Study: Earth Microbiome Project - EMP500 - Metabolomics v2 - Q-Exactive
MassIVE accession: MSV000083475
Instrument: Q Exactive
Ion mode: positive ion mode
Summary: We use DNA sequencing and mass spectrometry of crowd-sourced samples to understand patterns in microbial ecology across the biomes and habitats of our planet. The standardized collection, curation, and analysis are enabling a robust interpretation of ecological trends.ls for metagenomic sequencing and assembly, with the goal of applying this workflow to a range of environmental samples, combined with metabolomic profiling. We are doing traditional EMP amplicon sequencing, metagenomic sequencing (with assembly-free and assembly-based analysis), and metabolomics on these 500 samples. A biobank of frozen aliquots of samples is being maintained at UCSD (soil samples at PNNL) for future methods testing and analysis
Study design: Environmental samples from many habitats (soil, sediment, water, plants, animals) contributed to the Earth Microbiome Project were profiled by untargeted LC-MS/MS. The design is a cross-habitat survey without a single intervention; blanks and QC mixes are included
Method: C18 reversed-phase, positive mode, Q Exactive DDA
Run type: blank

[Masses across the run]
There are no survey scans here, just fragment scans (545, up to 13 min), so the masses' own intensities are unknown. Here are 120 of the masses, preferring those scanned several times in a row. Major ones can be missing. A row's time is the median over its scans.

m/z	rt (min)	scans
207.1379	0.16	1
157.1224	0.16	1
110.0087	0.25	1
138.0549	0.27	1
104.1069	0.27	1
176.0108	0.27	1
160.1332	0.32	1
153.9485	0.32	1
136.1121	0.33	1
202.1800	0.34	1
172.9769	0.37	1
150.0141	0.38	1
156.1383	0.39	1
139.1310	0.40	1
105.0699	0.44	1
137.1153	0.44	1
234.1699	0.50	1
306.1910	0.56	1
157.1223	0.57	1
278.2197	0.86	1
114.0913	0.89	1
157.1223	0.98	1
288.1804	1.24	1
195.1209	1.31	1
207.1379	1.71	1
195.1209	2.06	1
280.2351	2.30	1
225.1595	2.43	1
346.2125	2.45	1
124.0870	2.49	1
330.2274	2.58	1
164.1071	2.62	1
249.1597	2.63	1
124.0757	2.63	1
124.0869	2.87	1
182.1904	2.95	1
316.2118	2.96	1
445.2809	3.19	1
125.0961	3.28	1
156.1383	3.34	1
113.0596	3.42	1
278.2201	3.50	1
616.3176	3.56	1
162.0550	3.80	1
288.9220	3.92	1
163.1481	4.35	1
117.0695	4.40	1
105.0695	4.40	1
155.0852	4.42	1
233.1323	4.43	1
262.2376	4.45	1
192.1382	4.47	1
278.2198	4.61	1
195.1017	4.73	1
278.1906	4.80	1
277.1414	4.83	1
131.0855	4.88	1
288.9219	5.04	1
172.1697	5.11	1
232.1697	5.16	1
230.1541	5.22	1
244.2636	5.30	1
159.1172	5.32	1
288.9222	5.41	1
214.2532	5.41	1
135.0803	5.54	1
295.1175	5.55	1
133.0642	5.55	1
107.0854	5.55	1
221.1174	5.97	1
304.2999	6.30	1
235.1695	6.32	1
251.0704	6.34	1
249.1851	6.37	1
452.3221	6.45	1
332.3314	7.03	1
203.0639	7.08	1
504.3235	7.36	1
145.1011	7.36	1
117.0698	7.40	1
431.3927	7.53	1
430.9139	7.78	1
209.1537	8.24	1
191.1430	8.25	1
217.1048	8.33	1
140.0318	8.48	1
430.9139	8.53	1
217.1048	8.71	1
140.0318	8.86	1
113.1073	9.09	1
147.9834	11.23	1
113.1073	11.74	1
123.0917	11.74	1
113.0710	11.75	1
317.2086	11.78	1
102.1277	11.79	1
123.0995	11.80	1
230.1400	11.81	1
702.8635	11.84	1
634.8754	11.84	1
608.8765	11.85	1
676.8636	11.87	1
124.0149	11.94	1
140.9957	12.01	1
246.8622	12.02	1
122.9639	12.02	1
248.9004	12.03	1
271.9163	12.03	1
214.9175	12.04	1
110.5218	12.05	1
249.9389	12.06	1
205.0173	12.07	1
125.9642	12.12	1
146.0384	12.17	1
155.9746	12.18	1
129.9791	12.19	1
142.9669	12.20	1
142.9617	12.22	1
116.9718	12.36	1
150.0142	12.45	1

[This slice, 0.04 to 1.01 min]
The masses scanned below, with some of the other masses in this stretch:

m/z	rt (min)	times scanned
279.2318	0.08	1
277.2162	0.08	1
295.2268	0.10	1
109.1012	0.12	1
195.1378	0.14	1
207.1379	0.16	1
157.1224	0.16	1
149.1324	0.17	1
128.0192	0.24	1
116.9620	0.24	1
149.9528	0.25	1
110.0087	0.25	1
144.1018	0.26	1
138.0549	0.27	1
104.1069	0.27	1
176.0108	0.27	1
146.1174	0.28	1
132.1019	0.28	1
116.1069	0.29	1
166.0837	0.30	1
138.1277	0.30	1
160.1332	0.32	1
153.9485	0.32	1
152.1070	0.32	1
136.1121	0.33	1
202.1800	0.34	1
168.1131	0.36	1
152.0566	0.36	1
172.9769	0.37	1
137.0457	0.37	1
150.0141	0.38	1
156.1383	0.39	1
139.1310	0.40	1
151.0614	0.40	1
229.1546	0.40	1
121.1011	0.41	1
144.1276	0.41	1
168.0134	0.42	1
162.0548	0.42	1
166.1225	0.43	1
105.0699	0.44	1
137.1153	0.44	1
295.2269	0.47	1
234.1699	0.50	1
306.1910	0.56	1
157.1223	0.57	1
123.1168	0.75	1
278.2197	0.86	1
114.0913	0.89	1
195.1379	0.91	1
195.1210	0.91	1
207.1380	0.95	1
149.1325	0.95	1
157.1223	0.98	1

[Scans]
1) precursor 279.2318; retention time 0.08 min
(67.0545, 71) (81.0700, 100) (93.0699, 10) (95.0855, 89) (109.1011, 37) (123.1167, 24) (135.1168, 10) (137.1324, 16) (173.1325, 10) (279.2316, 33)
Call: The ion is C18H31O2+. Confidence 1.00. Class: Fatty Acyls.
Assigned peaks: 67.0545 = C5H7+; 81.0700 = C6H9+; 93.0699 = C7H9+; 95.0855 = C7H11+; 109.1011 = C8H13+; 123.1167 = C9H15+; 135.1168 = C10H15+; 137.1324 = C10H17+; 279.2316 = precursor

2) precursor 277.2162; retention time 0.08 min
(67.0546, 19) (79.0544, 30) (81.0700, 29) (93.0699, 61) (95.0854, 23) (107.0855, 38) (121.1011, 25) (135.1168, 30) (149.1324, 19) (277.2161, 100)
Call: The ion is C18H29O2+. Confidence 1.00.
Assigned peaks: 67.0546 = C5H7+; 79.0544 = C6H7+; 81.0700 = C6H9+; 93.0699 = C7H9+; 95.0854 = C7H11+; 107.0855 = C8H11+; 121.1011 = C9H13+; 135.1168 = C10H15+; 149.1324 = C11H17+; 277.2161 = precursor

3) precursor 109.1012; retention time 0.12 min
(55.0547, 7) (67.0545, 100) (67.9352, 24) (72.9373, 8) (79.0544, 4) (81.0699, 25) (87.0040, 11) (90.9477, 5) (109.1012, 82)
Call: The ion is C8H13+. Confidence 1.00.
Assigned peaks: 55.0547 = C4H7+; 67.0545 = C5H7+; 79.0544 = C6H7+; 81.0699 = C6H9+; 109.1012 = precursor

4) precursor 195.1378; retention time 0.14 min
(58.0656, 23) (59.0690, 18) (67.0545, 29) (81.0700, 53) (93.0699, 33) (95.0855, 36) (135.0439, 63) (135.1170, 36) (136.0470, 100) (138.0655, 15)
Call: The ion is C12H19O2+.

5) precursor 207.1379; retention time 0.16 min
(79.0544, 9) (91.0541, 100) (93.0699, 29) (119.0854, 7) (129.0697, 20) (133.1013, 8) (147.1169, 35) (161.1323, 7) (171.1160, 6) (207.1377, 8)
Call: The ion is C13H19O2+. Confidence 1.00.
Assigned peaks: 79.0544 = C6H7+; 91.0541 = C7H7+; 93.0699 = C7H9+; 119.0854 = C9H11+; 129.0697 = C10H9+; 133.1013 = C10H13+; 147.1169 = C11H15+; 161.1323 = C12H17+; 171.1160 = C13H15+; 207.1377 = precursor

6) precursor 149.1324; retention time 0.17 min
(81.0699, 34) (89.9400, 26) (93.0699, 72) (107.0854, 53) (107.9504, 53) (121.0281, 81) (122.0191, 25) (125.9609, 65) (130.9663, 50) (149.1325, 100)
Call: Tentative composition C11H17+. The call may need more than this one scan.

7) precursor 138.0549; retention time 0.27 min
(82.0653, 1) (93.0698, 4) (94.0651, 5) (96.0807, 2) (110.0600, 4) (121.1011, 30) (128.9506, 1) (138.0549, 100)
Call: The ion is C7H8NO2+.

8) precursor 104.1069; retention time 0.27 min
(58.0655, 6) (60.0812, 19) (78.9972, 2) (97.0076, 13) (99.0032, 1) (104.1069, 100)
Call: Likely Choline, C[N+](C)(C)CCO or a close isomer (C5H14NO, [M]+). Confidence 0.75. Class: Organonitrogen compounds.
Structure candidates for C5H14NO [M]+, most likely first: 47% Choline, C[N+](C)(C)CCO; 53% something else
Assigned peaks: 58.0655 = C3H8N+; 60.0812 = C3H10N+; 104.1069 = precursor

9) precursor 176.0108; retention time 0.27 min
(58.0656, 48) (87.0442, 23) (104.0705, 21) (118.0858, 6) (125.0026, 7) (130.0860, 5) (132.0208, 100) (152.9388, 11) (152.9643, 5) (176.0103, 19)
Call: The ion is C7H7KNO2+. This ion alone may not settle the call.

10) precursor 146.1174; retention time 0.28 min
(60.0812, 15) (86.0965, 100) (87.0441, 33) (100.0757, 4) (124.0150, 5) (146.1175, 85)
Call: The ion is C7H16NO2+. Confidence 1.00. Class: Carboxylic acids and derivatives.
Assigned peaks: 60.0812 = C3H10N+; 86.0965 = C5H12N+; 87.0441 = C4H7O2+; 100.0757 = C5H10NO+; 146.1175 = precursor

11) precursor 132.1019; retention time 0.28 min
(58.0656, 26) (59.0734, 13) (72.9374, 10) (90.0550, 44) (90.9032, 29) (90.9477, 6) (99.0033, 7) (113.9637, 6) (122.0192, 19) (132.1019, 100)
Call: Likely formula C6H13NO2 ([M+H]+, ion C6H14NO2+). Confidence 0.73.
Assigned peaks: 58.0656 = C3H8N+; 90.0550 = C3H8NO2+; 132.1019 = precursor

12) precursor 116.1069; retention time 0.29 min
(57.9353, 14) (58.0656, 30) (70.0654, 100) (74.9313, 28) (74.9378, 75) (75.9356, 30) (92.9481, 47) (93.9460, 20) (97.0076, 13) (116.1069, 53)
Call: The ion is C6H14NO+. A better scan would help confirm this.

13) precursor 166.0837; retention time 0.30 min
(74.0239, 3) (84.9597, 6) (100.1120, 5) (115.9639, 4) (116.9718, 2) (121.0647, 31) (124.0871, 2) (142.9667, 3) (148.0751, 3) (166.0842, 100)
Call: The ion is C7H13NNaO2+. This ion alone may not settle the call.

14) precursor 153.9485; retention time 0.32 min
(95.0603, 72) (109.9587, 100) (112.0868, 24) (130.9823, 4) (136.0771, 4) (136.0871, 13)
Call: Losses from the precursor: CO2 to 109.9587. No confident formula. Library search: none.

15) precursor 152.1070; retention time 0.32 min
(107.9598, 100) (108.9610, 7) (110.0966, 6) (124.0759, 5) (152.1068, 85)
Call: Tentative composition C9H14NO+.

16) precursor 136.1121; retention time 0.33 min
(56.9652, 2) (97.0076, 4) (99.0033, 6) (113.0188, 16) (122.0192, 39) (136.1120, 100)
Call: Tentative composition C9H14N+.

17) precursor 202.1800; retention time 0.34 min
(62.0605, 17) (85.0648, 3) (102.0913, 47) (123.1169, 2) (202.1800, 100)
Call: [M+H]+ of C11H23NO2, probably 4-Hydroxy-1-(2-hydroxyethyl)-2,2,6,6-tetramethylpiperidine, CC1(C)CC(O)CC(C)(C)N1CCO. Confidence 0.78. Class: Piperidines.
Structure candidates for C11H23NO2 [M+H]+, most likely first: 78% 4-Hydroxy-1-(2-hydroxyethyl)-2,2,6,6-tetramethylpiperidine, CC1(C)CC(O)CC(C)(C)N1CCO; 4% 1-(2-hydroxyethyl)-2,2,5,6-tetramethylpiperidin-4-ol, CC1C(O)CC(C)(C)N(CCO)C1C; 4% 1-(2-hydroxyethyl)-2,2,5,5-tetramethylpiperidin-4-ol, CC1(C)CN(CCO)C(C)(C)CC1O; 14% something else
Assigned peaks: 62.0605 = C2H8NO+; 85.0648 = C5H9O+; 102.0913 = C5H12NO+; 123.1169 = C9H15+; 202.1800 = precursor

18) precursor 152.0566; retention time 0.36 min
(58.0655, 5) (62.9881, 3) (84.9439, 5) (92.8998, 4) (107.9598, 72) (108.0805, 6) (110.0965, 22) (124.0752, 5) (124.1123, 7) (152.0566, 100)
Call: The ion is C5H6N5O+. A better scan would help confirm this.

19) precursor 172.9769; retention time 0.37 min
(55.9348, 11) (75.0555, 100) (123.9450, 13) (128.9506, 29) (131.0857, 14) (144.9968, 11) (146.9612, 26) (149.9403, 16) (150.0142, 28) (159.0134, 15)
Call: Reads as inorganic or metal-containing ion. A better scan would help confirm this. Confidence 0.78.

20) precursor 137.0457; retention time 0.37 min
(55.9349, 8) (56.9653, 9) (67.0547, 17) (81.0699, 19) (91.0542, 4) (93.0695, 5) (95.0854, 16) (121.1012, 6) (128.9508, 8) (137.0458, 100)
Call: The ion is C5H5N4O+. A better scan would help confirm this.

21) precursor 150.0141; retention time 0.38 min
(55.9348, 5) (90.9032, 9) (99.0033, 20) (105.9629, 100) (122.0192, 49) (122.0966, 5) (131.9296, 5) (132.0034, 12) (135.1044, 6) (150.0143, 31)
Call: Losses from the precursor: H2O to 132.0034, CO to 122.0192. No confident formula. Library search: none.

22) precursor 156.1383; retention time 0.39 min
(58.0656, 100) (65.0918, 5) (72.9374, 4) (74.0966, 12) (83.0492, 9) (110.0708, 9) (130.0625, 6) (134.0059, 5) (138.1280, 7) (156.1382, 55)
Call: [M+H]+ of C9H17NO, probably Triacetonamine, CC1(C)CC(=O)CC(C)(C)N1. Confidence 0.82.
Structure candidates for C9H17NO [M+H]+, most likely first: 82% Triacetonamine, CC1(C)CC(=O)CC(C)(C)N1; 18% something else
Assigned peaks: 58.0656 = C3H8N+; 74.0966 = C4H12N+; 83.0492 = C5H7O+; 138.1280 = C9H16N+; 156.1382 = precursor

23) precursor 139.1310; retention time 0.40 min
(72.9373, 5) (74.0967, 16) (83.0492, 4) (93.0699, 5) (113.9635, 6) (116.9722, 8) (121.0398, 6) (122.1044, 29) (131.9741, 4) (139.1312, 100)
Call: Tentative composition C9H16N+. What was isolated is the M+1 isotope of that ion.

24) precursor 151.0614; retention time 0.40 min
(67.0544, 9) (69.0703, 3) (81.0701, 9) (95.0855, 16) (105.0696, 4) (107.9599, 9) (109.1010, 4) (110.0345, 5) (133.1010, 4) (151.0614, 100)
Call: Tentative composition C6H7N4O+. The call may need more than this one scan.

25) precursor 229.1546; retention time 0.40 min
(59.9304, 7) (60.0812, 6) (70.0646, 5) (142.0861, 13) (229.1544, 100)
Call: Likely formula C11H20N2O3 ([M+H]+, ion C11H21N2O3+). Confidence 0.78.
Assigned peaks: 60.0812 = C3H10N+; 70.0646 = C4H8N+; 142.0861 = C7H12NO2+; 229.1544 = precursor

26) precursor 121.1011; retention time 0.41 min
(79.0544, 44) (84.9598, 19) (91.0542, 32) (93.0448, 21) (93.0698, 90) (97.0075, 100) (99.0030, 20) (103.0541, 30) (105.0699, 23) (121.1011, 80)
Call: The ion is C9H13+. A better scan would help confirm this.

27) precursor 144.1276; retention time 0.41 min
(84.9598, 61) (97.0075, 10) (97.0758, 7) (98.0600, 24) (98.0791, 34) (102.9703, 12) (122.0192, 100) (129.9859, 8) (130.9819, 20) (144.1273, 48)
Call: No confident formula. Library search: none.

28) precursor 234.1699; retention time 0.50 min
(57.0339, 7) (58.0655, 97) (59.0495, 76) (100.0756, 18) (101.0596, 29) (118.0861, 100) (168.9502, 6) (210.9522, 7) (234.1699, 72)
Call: The ion is C11H24NO4+. Confidence 0.98.
Assigned peaks: 57.0339 = C3H5O+; 58.0655 = C3H8N+; 59.0495 = C3H7O+; 100.0756 = C5H10NO+; 101.0596 = C5H9O2+; 118.0861 = C5H12NO2+; 234.1699 = precursor

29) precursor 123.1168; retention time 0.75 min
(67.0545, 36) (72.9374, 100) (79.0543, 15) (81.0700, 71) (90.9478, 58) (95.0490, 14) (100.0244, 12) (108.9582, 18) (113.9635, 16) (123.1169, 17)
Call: The ion is C9H15+. Possibly formed in the source. Some main peaks are unassigned, so the spectrum may be mixed.

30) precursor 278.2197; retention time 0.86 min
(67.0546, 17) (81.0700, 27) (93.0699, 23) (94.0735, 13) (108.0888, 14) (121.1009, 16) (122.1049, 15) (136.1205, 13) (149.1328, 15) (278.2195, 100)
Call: The ion is C18H29O2+. What was isolated is the M+1 isotope of that ion. Confidence 0.96.

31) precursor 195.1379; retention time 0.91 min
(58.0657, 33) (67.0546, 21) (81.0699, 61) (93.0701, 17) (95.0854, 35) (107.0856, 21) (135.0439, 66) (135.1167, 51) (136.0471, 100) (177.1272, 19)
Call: The ion is C12H19O2+. Confidence 0.97.
Assigned peaks: 67.0546 = C5H7+; 81.0699 = C6H9+; 93.0701 = C7H9+; 95.0854 = C7H11+; 107.0856 = C8H11+; 135.1167 = C10H15+; 177.1272 = C12H17O+

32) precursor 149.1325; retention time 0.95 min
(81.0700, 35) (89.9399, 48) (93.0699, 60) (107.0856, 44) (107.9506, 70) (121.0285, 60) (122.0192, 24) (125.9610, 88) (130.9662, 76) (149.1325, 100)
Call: The ion is C11H17+.

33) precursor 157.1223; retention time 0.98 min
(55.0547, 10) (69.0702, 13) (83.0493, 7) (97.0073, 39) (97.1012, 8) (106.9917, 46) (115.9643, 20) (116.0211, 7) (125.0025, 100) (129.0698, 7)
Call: Likely formula C9H16O2 ([M+H]+, ion C9H17O2+). Some main peaks are unassigned, so the spectrum may be mixed.

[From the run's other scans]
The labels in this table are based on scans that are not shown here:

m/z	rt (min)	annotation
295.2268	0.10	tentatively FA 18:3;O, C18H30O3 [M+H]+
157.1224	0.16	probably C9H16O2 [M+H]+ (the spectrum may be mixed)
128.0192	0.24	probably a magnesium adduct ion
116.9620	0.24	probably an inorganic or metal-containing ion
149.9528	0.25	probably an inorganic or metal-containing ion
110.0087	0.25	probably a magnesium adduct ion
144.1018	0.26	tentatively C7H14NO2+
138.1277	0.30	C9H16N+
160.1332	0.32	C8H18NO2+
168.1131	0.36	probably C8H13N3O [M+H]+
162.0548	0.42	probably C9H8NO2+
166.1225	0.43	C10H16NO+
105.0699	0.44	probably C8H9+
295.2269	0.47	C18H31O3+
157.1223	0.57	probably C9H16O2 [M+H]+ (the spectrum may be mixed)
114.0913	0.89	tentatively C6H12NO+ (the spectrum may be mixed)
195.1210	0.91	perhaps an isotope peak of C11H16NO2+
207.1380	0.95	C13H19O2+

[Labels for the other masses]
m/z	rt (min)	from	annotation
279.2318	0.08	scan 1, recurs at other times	C18H31O2+ (perhaps background, or a peak's tail)
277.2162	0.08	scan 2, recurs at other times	C18H29O2+ (perhaps background, or a peak's tail)
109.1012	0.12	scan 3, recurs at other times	C8H13+ (perhaps background, or a peak's tail)
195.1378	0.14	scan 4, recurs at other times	probably C12H19O2+ (perhaps background, or a peak's tail)
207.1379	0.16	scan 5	C13H19O2+
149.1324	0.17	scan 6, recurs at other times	tentatively C11H17+ (perhaps background, or a peak's tail)
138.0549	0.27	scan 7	probably C7H8NO2+
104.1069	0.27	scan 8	likely Choline or an isomer, C5H14NO [M]+
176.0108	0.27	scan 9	probably C7H7KNO2+
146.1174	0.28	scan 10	C7H16NO2+
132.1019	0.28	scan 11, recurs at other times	probably C6H13NO2 [M+H]+ (perhaps background, or a peak's tail)
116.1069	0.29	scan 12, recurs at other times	probably C6H14NO+ (perhaps background, or a peak's tail)
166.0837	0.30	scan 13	probably C7H13NNaO2+
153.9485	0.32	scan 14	not assigned
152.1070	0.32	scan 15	tentatively C9H14NO+
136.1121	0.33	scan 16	tentatively C9H14N+
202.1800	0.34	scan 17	likely 4-Hydroxy-1-(2-hydroxyethyl)-2,2,6,6-tetramethylpiperidine, C11H23NO2 [M+H]+, usually a lab contaminant
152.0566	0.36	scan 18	probably C5H6N5O+
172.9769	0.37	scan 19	probably an inorganic or metal-containing ion
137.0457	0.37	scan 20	probably C5H5N4O+
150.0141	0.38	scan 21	not assigned
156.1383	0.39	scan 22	likely Triacetonamine, C9H17NO [M+H]+, usually a lab contaminant
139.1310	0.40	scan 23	perhaps an isotope peak of C9H16N+
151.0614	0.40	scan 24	tentatively C6H7N4O+
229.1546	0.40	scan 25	probably C11H20N2O3 [M+H]+
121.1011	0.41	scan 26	probably C9H13+
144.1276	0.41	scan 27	not assigned
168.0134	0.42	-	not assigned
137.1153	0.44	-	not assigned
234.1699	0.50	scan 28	C11H24NO4+
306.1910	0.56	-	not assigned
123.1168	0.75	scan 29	probably C9H15+ (the spectrum may be mixed)
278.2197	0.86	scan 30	perhaps an isotope peak of C18H29O2+
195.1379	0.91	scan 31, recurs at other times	C12H19O2+ (perhaps background, or a peak's tail)
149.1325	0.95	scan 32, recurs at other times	probably C11H17+ (perhaps background, or a peak's tail)
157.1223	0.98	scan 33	probably C9H16O2 [M+H]+ (the spectrum may be mixed)